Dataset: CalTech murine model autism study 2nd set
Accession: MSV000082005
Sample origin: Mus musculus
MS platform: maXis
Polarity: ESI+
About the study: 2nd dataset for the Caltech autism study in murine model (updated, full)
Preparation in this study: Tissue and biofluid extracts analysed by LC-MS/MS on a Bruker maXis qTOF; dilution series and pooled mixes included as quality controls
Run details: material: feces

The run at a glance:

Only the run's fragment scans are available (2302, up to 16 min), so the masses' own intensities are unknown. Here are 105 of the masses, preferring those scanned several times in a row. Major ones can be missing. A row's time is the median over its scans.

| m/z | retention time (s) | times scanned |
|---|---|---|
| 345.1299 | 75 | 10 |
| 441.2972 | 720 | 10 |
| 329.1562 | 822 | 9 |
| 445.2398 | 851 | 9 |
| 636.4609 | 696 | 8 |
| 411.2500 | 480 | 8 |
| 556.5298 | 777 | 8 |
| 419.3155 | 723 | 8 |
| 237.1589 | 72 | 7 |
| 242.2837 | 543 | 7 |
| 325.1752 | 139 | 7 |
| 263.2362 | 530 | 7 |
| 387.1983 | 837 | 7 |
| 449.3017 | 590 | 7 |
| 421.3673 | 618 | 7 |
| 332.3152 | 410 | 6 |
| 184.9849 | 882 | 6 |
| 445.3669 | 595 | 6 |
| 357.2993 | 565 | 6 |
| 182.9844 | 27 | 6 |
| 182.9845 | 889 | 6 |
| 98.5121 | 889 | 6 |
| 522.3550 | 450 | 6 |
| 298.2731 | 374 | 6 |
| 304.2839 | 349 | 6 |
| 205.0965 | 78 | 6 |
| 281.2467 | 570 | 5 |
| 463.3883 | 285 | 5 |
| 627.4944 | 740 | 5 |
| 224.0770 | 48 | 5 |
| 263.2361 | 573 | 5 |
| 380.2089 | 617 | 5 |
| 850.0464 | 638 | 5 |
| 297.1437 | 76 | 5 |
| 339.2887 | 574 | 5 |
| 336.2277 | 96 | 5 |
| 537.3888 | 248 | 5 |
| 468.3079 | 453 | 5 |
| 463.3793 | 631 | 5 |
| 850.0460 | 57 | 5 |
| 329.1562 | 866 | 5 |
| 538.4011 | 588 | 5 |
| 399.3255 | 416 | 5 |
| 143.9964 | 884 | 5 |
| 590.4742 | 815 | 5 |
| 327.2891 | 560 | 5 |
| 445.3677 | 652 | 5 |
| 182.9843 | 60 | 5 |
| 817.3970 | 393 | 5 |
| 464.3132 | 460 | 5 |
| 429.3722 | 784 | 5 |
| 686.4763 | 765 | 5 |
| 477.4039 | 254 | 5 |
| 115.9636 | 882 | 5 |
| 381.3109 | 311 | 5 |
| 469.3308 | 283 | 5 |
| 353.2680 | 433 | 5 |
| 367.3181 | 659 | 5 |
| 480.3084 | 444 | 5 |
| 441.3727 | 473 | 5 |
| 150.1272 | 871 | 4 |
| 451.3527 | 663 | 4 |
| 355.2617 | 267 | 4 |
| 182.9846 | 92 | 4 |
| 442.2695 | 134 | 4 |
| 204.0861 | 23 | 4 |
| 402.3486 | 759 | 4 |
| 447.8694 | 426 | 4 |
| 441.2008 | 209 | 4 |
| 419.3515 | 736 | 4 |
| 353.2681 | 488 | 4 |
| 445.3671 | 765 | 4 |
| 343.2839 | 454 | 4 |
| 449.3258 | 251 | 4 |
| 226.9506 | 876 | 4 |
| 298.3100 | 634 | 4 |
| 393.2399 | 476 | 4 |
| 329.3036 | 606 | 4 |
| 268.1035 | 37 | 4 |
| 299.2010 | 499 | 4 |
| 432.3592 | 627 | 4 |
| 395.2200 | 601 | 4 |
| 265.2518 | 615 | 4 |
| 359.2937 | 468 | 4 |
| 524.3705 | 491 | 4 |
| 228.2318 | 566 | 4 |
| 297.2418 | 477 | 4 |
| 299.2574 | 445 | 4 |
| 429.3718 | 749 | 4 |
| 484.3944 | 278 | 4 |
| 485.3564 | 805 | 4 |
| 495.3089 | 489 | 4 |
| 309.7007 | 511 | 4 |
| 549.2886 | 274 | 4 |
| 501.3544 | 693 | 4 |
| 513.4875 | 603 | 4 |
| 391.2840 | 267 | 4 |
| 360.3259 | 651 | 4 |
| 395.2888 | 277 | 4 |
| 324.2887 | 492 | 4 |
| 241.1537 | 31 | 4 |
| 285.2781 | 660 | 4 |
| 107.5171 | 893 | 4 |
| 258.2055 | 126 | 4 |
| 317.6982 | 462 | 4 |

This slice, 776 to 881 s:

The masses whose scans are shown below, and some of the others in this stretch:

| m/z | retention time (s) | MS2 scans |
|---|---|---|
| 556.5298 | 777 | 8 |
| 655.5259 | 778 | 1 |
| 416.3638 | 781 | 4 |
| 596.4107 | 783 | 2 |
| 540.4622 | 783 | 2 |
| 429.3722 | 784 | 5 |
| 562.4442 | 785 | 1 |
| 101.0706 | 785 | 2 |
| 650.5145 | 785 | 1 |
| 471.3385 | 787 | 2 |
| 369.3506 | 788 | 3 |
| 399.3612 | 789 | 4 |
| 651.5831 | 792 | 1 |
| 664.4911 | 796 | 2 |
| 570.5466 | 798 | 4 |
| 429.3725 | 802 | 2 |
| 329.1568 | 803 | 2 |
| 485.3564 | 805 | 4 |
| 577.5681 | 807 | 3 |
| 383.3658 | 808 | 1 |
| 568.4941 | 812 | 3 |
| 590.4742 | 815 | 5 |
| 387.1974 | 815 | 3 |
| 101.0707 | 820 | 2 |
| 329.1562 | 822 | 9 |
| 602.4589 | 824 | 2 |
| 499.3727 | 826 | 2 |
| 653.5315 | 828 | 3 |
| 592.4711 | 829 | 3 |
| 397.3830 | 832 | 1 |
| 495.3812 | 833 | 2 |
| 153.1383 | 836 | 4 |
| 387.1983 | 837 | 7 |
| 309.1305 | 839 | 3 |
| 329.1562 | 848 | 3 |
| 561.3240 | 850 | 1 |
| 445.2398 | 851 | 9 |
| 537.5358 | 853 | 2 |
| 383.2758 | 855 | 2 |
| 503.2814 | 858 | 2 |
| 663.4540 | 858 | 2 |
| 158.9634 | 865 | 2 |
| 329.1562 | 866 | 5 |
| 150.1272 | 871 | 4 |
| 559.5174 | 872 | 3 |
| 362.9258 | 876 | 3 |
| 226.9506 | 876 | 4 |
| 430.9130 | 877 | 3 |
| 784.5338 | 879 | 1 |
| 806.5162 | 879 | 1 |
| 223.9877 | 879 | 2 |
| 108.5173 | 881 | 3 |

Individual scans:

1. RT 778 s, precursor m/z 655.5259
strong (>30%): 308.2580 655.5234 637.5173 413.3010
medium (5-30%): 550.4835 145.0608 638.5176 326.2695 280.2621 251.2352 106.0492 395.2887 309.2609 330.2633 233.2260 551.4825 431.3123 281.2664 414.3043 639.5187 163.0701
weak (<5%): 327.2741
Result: Ion C37H71N2O7+, likely [M+H]+ of C37H70N2O7; structure open. Confidence 0.96.
Structure candidates for C37H70N2O7 [M+H]+, most likely first:
CC(C)CCCCCCCCCCCC(=O)OC(CCCCCCCCCCCC(C)C)CC(=O)NCC(=O)NC(CO)C(=O)O: 0.49
NAGlySer 15:0/17:0, CCCCCCCCCCCCCCC(=O)OC(CCCCCCCC)CCCCCCCC(=O)NCC(=O)NC(CO)C(=O)O: 0.05
other: 0.46
Assigned peaks:
106.0492 = C3H8NO3+
145.0608 = C5H9N2O3+
163.0701 = C5H11N2O4+
233.2260 = C17H29+
251.2352 = C17H31O+
280.2621 = C18H34NO+
308.2580 = C19H34NO2+
326.2695 = C19H36NO3+
330.2633 = C18H36NO4+
395.2887 = C22H39N2O4+
413.3010 = C22H41N2O5+
431.3123 = C22H43N2O6+
550.4835 = C34H64NO4+
637.5173 = C37H69N2O6+
638.5176 = C37H70N2O6+•
655.5234 = C37H71N2O7+ precursor

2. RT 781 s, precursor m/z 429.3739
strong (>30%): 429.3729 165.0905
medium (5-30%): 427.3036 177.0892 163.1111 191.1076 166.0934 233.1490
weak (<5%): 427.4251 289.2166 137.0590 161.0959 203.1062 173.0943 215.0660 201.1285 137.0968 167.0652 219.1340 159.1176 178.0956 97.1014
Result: Ion formula C29H49O2+; adduct and structure open. Confidence 0.96.
Assigned peaks:
97.1014 = C7H13+
137.0590 = C8H9O2+
161.0959 = C11H13O+
163.1111 = C11H15O+
165.0905 = C10H13O2+
173.0943 = C12H13O+
177.0892 = C11H13O2+
203.1062 = C13H15O2+
289.2166 = C19H29O2+
429.3729 = C29H49O2+ precursor

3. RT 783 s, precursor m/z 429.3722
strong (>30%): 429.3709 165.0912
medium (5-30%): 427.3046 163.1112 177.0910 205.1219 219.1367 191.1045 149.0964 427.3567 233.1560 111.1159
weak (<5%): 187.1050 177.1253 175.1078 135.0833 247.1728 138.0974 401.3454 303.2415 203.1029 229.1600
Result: Ion formula C29H49O2+; adduct and structure open. Confidence 0.99.
Assigned peaks:
111.1159 = C8H15+
149.0964 = C10H13O+
163.1112 = C11H15O+
165.0912 = C10H13O2+
177.0910 = C11H13O2+
177.1253 = C12H17O+
191.1045 = C12H15O2+
205.1219 = C13H17O2+
219.1367 = C14H19O2+
429.3709 = C29H49O2+ precursor

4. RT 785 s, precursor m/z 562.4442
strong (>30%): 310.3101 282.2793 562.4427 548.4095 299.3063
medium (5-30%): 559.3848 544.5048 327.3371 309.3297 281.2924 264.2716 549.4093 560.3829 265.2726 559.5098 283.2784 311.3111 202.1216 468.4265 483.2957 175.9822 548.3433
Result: Ion formula probably C32H61NNaO5+. Another ion of the same compound would help confirm this.

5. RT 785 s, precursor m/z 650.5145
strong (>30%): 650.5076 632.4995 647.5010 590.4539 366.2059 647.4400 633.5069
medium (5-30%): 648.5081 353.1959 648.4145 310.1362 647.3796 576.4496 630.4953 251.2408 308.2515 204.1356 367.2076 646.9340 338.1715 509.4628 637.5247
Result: Precursor loses H2O to 632.4995. Formula: undetermined. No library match.

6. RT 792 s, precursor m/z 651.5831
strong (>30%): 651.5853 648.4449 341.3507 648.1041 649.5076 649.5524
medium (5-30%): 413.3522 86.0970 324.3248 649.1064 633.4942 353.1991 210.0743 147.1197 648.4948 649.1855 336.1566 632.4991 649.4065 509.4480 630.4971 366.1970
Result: Small ions: 86.0970 C5H12N+. Commonly read as 86.0970 (leucine or isoleucine immonium), though other structures fit. Formula: undetermined. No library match.

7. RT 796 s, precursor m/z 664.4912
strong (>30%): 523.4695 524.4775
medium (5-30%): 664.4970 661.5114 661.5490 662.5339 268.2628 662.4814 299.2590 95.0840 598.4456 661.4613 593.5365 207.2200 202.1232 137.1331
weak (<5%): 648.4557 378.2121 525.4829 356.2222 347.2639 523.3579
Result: Lipid: PE 30:0 (C35H70NO8P, [M+H]+).
Assigned peaks:
95.0840 = C7H11+
137.1331 = C10H17+
202.1232 = C13H16NO+
268.2628 = C17H34NO+
356.2222 = C22H30NO3+
523.4695 = C33H63O4+
598.4456 = C30H65NO8P+
648.4557 = C34H67NO8P+

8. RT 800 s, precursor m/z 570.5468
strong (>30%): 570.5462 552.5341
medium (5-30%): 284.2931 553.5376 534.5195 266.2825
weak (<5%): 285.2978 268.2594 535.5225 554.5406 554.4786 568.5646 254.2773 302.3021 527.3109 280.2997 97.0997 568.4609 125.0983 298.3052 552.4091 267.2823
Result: [M+H]+ of Cer 35:0;O3, C35H71NO4. Confidence 0.95.
Assigned peaks:
97.0997 = C7H13+
266.2825 = C18H36N+
280.2997 = C19H38N+
284.2931 = C18H38NO+
302.3021 = C18H40NO2+
534.5195 = C35H68NO2+
552.5341 = C35H70NO3+
570.5462 = C35H72NO4+ precursor

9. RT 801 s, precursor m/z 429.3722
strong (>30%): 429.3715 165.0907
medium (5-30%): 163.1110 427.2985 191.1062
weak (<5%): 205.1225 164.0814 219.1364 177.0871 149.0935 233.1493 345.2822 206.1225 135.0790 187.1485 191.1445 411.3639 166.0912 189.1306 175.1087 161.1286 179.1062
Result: Ion formula C29H49O2+; adduct and structure open. Confidence 0.98. Likely class: Prenol lipids.
Structure candidates for C29H48O2 [M+H]+, most likely first:
Cc1c(C)c2c(c(C)c1O)CCC(C)(C=CCC(C)CCCC(C)CCCC(C)C)O2: 0.26
other: 0.74
Assigned peaks:
163.1110 = C11H15O+
165.0907 = C10H13O2+
191.1062 = C12H15O2+
205.1225 = C13H17O2+
219.1364 = C14H19O2+
429.3715 = C29H49O2+ precursor

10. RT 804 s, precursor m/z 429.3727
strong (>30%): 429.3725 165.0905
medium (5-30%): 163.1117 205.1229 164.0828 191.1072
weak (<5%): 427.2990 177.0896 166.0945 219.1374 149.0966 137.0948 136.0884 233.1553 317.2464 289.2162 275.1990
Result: Ion formula C29H49O2+; adduct and structure open. Confidence 0.96. Likely class: Prenol lipids.
Assigned peaks:
137.0948 = C9H13O+
149.0966 = C10H13O+
163.1117 = C11H15O+
164.0828 = C10H12O2+•
165.0905 = C10H13O2+
177.0896 = C11H13O2+
191.1072 = C12H15O2+
205.1229 = C13H17O2+
219.1374 = C14H19O2+
429.3725 = C29H49O2+ precursor

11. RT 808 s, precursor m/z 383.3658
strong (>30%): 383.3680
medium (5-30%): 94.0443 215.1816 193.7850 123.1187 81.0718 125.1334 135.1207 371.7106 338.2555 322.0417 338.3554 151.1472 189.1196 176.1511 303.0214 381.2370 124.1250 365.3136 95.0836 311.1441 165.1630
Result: Ion formula probably C28H47+. This scan alone may not settle the call.

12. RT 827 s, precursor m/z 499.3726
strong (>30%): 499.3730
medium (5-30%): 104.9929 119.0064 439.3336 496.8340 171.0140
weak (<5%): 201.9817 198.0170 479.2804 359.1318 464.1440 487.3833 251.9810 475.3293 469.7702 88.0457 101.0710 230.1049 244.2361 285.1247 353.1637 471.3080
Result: Small ions: 101.0710 C4H9N2O+. Formula: undetermined. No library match.

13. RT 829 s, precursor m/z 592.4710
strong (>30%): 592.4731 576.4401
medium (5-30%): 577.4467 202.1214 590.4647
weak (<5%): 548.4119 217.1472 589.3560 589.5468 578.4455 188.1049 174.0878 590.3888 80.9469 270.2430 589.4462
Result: Candidate ion formulas, none certain: C32H67NO6P+ 0.27; C39H62NO3+ 0.16. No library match.

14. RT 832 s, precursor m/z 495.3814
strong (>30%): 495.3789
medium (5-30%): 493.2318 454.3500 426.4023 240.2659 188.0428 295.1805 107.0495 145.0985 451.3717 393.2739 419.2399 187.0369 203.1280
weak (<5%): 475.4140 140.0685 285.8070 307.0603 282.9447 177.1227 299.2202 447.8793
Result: Small ions: 107.0495 C7H7O+. Formula: undetermined. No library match.

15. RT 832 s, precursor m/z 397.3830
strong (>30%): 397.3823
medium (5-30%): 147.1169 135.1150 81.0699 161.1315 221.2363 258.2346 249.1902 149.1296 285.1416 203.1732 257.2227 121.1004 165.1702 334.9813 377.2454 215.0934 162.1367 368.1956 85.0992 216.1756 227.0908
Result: Small ions: 161.1315 C12H17+, 147.1169 C11H15+, 121.1004 C9H13+, 81.0699 C6H9+. Candidate ion formulas, none certain: C29H49+ 0.34. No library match.

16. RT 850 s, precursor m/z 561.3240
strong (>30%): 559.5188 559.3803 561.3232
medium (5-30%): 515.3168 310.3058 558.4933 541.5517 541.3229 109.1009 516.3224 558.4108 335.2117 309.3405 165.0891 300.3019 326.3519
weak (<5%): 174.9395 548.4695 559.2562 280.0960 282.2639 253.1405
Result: Precursor loses CH2O2 to 515.3168. Small ions: 109.1009 C8H13+. Formula: undetermined. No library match.

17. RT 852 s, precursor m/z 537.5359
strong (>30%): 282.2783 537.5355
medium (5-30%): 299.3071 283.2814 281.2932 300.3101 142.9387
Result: Ion C34H69N2O2+, likely [M+H]+ of C34H68N2O2; structure open. Confidence 0.97.
Structure candidates for C34H68N2O2 [M+H]+, most likely first:
N-[2-(hexadecanoylamino)ethyl]hexadecanamide, CCCCCCCCCCCCCCCC(=O)NCCNC(=O)CCCCCCCCCCCCCCC: 0.38
other: 0.62
Assigned peaks:
281.2932 = C18H37N2+
282.2783 = C18H36NO+
537.5355 = C34H69N2O2+ precursor

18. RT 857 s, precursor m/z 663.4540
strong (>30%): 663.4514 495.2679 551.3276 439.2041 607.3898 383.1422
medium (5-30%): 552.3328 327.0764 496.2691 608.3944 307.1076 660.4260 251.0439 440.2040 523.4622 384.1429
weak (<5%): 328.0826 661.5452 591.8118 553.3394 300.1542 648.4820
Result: [M+H]+ of Tris(2,4-di-tert-butylphenyl)phosphate (C42H63O4P); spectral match. CC(C)(C)c1ccc(OP(=O)(Oc2ccc(C(C)(C)C)cc2C(C)(C)C)Oc2ccc(C(C)(C)C)cc2C(C)(C)C)c(C(C)(C)C)c1.
Assigned peaks:
327.0764 = C18H16O4P+
439.2041 = C26H32O4P+
551.3276 = C34H48O4P+
553.3394 = C34H50O4P+
607.3898 = C38H56O4P+
663.4514 = C42H64O4P+ precursor

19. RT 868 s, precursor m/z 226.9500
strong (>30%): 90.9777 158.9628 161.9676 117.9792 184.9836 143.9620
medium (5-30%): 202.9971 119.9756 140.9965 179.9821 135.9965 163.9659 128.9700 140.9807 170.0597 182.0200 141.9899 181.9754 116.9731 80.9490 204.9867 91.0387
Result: Reads as salt cluster ion. Confidence 0.80.

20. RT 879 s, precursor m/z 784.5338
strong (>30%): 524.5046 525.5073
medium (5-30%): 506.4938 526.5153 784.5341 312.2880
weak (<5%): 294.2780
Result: Ion C39H79NO12P+, likely [M+H]+ of C39H78NO12P; structure open. Confidence 0.92.
Assigned peaks:
312.2880 = C19H38NO2+
506.4938 = C33H64NO2+
524.5046 = C33H66NO3+
526.5153 = C33H68NO3+
784.5341 = C39H79NO12P+ precursor

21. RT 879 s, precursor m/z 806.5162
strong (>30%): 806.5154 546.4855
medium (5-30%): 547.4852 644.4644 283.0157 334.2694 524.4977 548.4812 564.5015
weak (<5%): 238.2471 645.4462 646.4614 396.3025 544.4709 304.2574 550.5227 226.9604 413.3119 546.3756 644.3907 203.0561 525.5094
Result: Elutes with scan 20, and the two masses fit one molecule, C39H78NO12P, as [M+H]+ there and [M+Na]+ here. [M+Na]+ of PI-Cer 33:0;O3, C39H78NO12P. Another ion of the same compound would help confirm this. Confidence 0.90.
Assigned peaks:
334.2694 = C19H37NNaO2+
524.4977 = C33H66NO3+
544.4709 = C33H63NNaO3+
546.3756 = C25H57NO9P+
806.5154 = C39H78NNaO12P+ precursor

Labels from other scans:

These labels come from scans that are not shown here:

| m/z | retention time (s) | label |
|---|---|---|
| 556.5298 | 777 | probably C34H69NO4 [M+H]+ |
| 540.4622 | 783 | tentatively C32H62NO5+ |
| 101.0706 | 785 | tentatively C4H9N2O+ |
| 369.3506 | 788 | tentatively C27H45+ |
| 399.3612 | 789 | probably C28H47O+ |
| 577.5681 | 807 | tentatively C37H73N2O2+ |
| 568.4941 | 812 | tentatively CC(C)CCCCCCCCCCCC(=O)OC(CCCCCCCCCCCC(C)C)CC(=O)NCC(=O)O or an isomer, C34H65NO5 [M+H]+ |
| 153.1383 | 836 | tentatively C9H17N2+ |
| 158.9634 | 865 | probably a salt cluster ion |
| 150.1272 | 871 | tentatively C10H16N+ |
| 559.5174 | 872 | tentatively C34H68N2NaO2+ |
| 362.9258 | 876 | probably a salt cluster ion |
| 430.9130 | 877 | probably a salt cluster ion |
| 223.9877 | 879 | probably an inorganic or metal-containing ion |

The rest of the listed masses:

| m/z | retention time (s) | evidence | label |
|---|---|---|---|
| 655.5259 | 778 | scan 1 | probably C37H70N2O7 [M+H]+ |
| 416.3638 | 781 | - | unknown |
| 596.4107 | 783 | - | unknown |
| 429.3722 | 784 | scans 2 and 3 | C29H49O2+ |
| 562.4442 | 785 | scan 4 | tentatively C32H61NNaO5+ |
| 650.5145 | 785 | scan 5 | unknown |
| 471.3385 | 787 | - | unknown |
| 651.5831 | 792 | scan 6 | unknown |
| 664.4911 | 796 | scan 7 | PE 30:0, C35H70NO8P [M+H]+ |
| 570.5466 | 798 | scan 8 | Cer 35:0;O3, C35H71NO4 [M+H]+ |
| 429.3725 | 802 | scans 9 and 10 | C29H49O2+ |
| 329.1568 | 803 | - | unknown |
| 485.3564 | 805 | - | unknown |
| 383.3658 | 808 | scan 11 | tentatively C28H47+ |
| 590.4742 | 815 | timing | probably [M+Na]+ of the molecule that gives 568.4941 (C34H65NO5) |
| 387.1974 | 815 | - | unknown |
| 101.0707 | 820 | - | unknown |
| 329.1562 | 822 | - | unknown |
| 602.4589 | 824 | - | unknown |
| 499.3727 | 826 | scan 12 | unknown |
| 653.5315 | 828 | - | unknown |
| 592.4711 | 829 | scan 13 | unknown |
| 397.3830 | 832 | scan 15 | unknown |
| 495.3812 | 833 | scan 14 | unknown |
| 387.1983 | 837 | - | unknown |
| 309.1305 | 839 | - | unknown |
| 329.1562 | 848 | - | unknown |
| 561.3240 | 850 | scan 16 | unknown |
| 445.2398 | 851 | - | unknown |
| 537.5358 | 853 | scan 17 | probably C34H68N2O2 [M+H]+ |
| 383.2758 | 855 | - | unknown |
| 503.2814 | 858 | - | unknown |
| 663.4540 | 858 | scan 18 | putatively Tris(2,4-di-tert-butylphenyl)phosphate, C42H63O4P [M+H]+, usually a lab contaminant |
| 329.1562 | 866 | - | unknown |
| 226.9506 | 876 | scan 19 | probably a salt cluster ion |
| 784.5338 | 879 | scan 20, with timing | probably [M+H]+ of the molecule that gives 806.5162 (likely PI-Cer 33:0;O3) |
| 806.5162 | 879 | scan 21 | likely PI-Cer 33:0;O3, C39H78NO12P [M+Na]+ |
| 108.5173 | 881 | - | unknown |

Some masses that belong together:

- At 812 s, 2 masses probably come from one molecule, tentatively CC(C)CCCCCCCCCCCC(=O)OC(CCCCCCCCCCCC(C)C)CC(=O)NCC(=O)O or an isomer (C34H65NO5): 568.4941 [M+H]+ and 590.4742 [M+Na]+.
- At 879 s, 2 masses probably come from one molecule, likely PI-Cer 33:0;O3 (C39H78NO12P): 806.5162 [M+Na]+ and 784.5338 [M+H]+.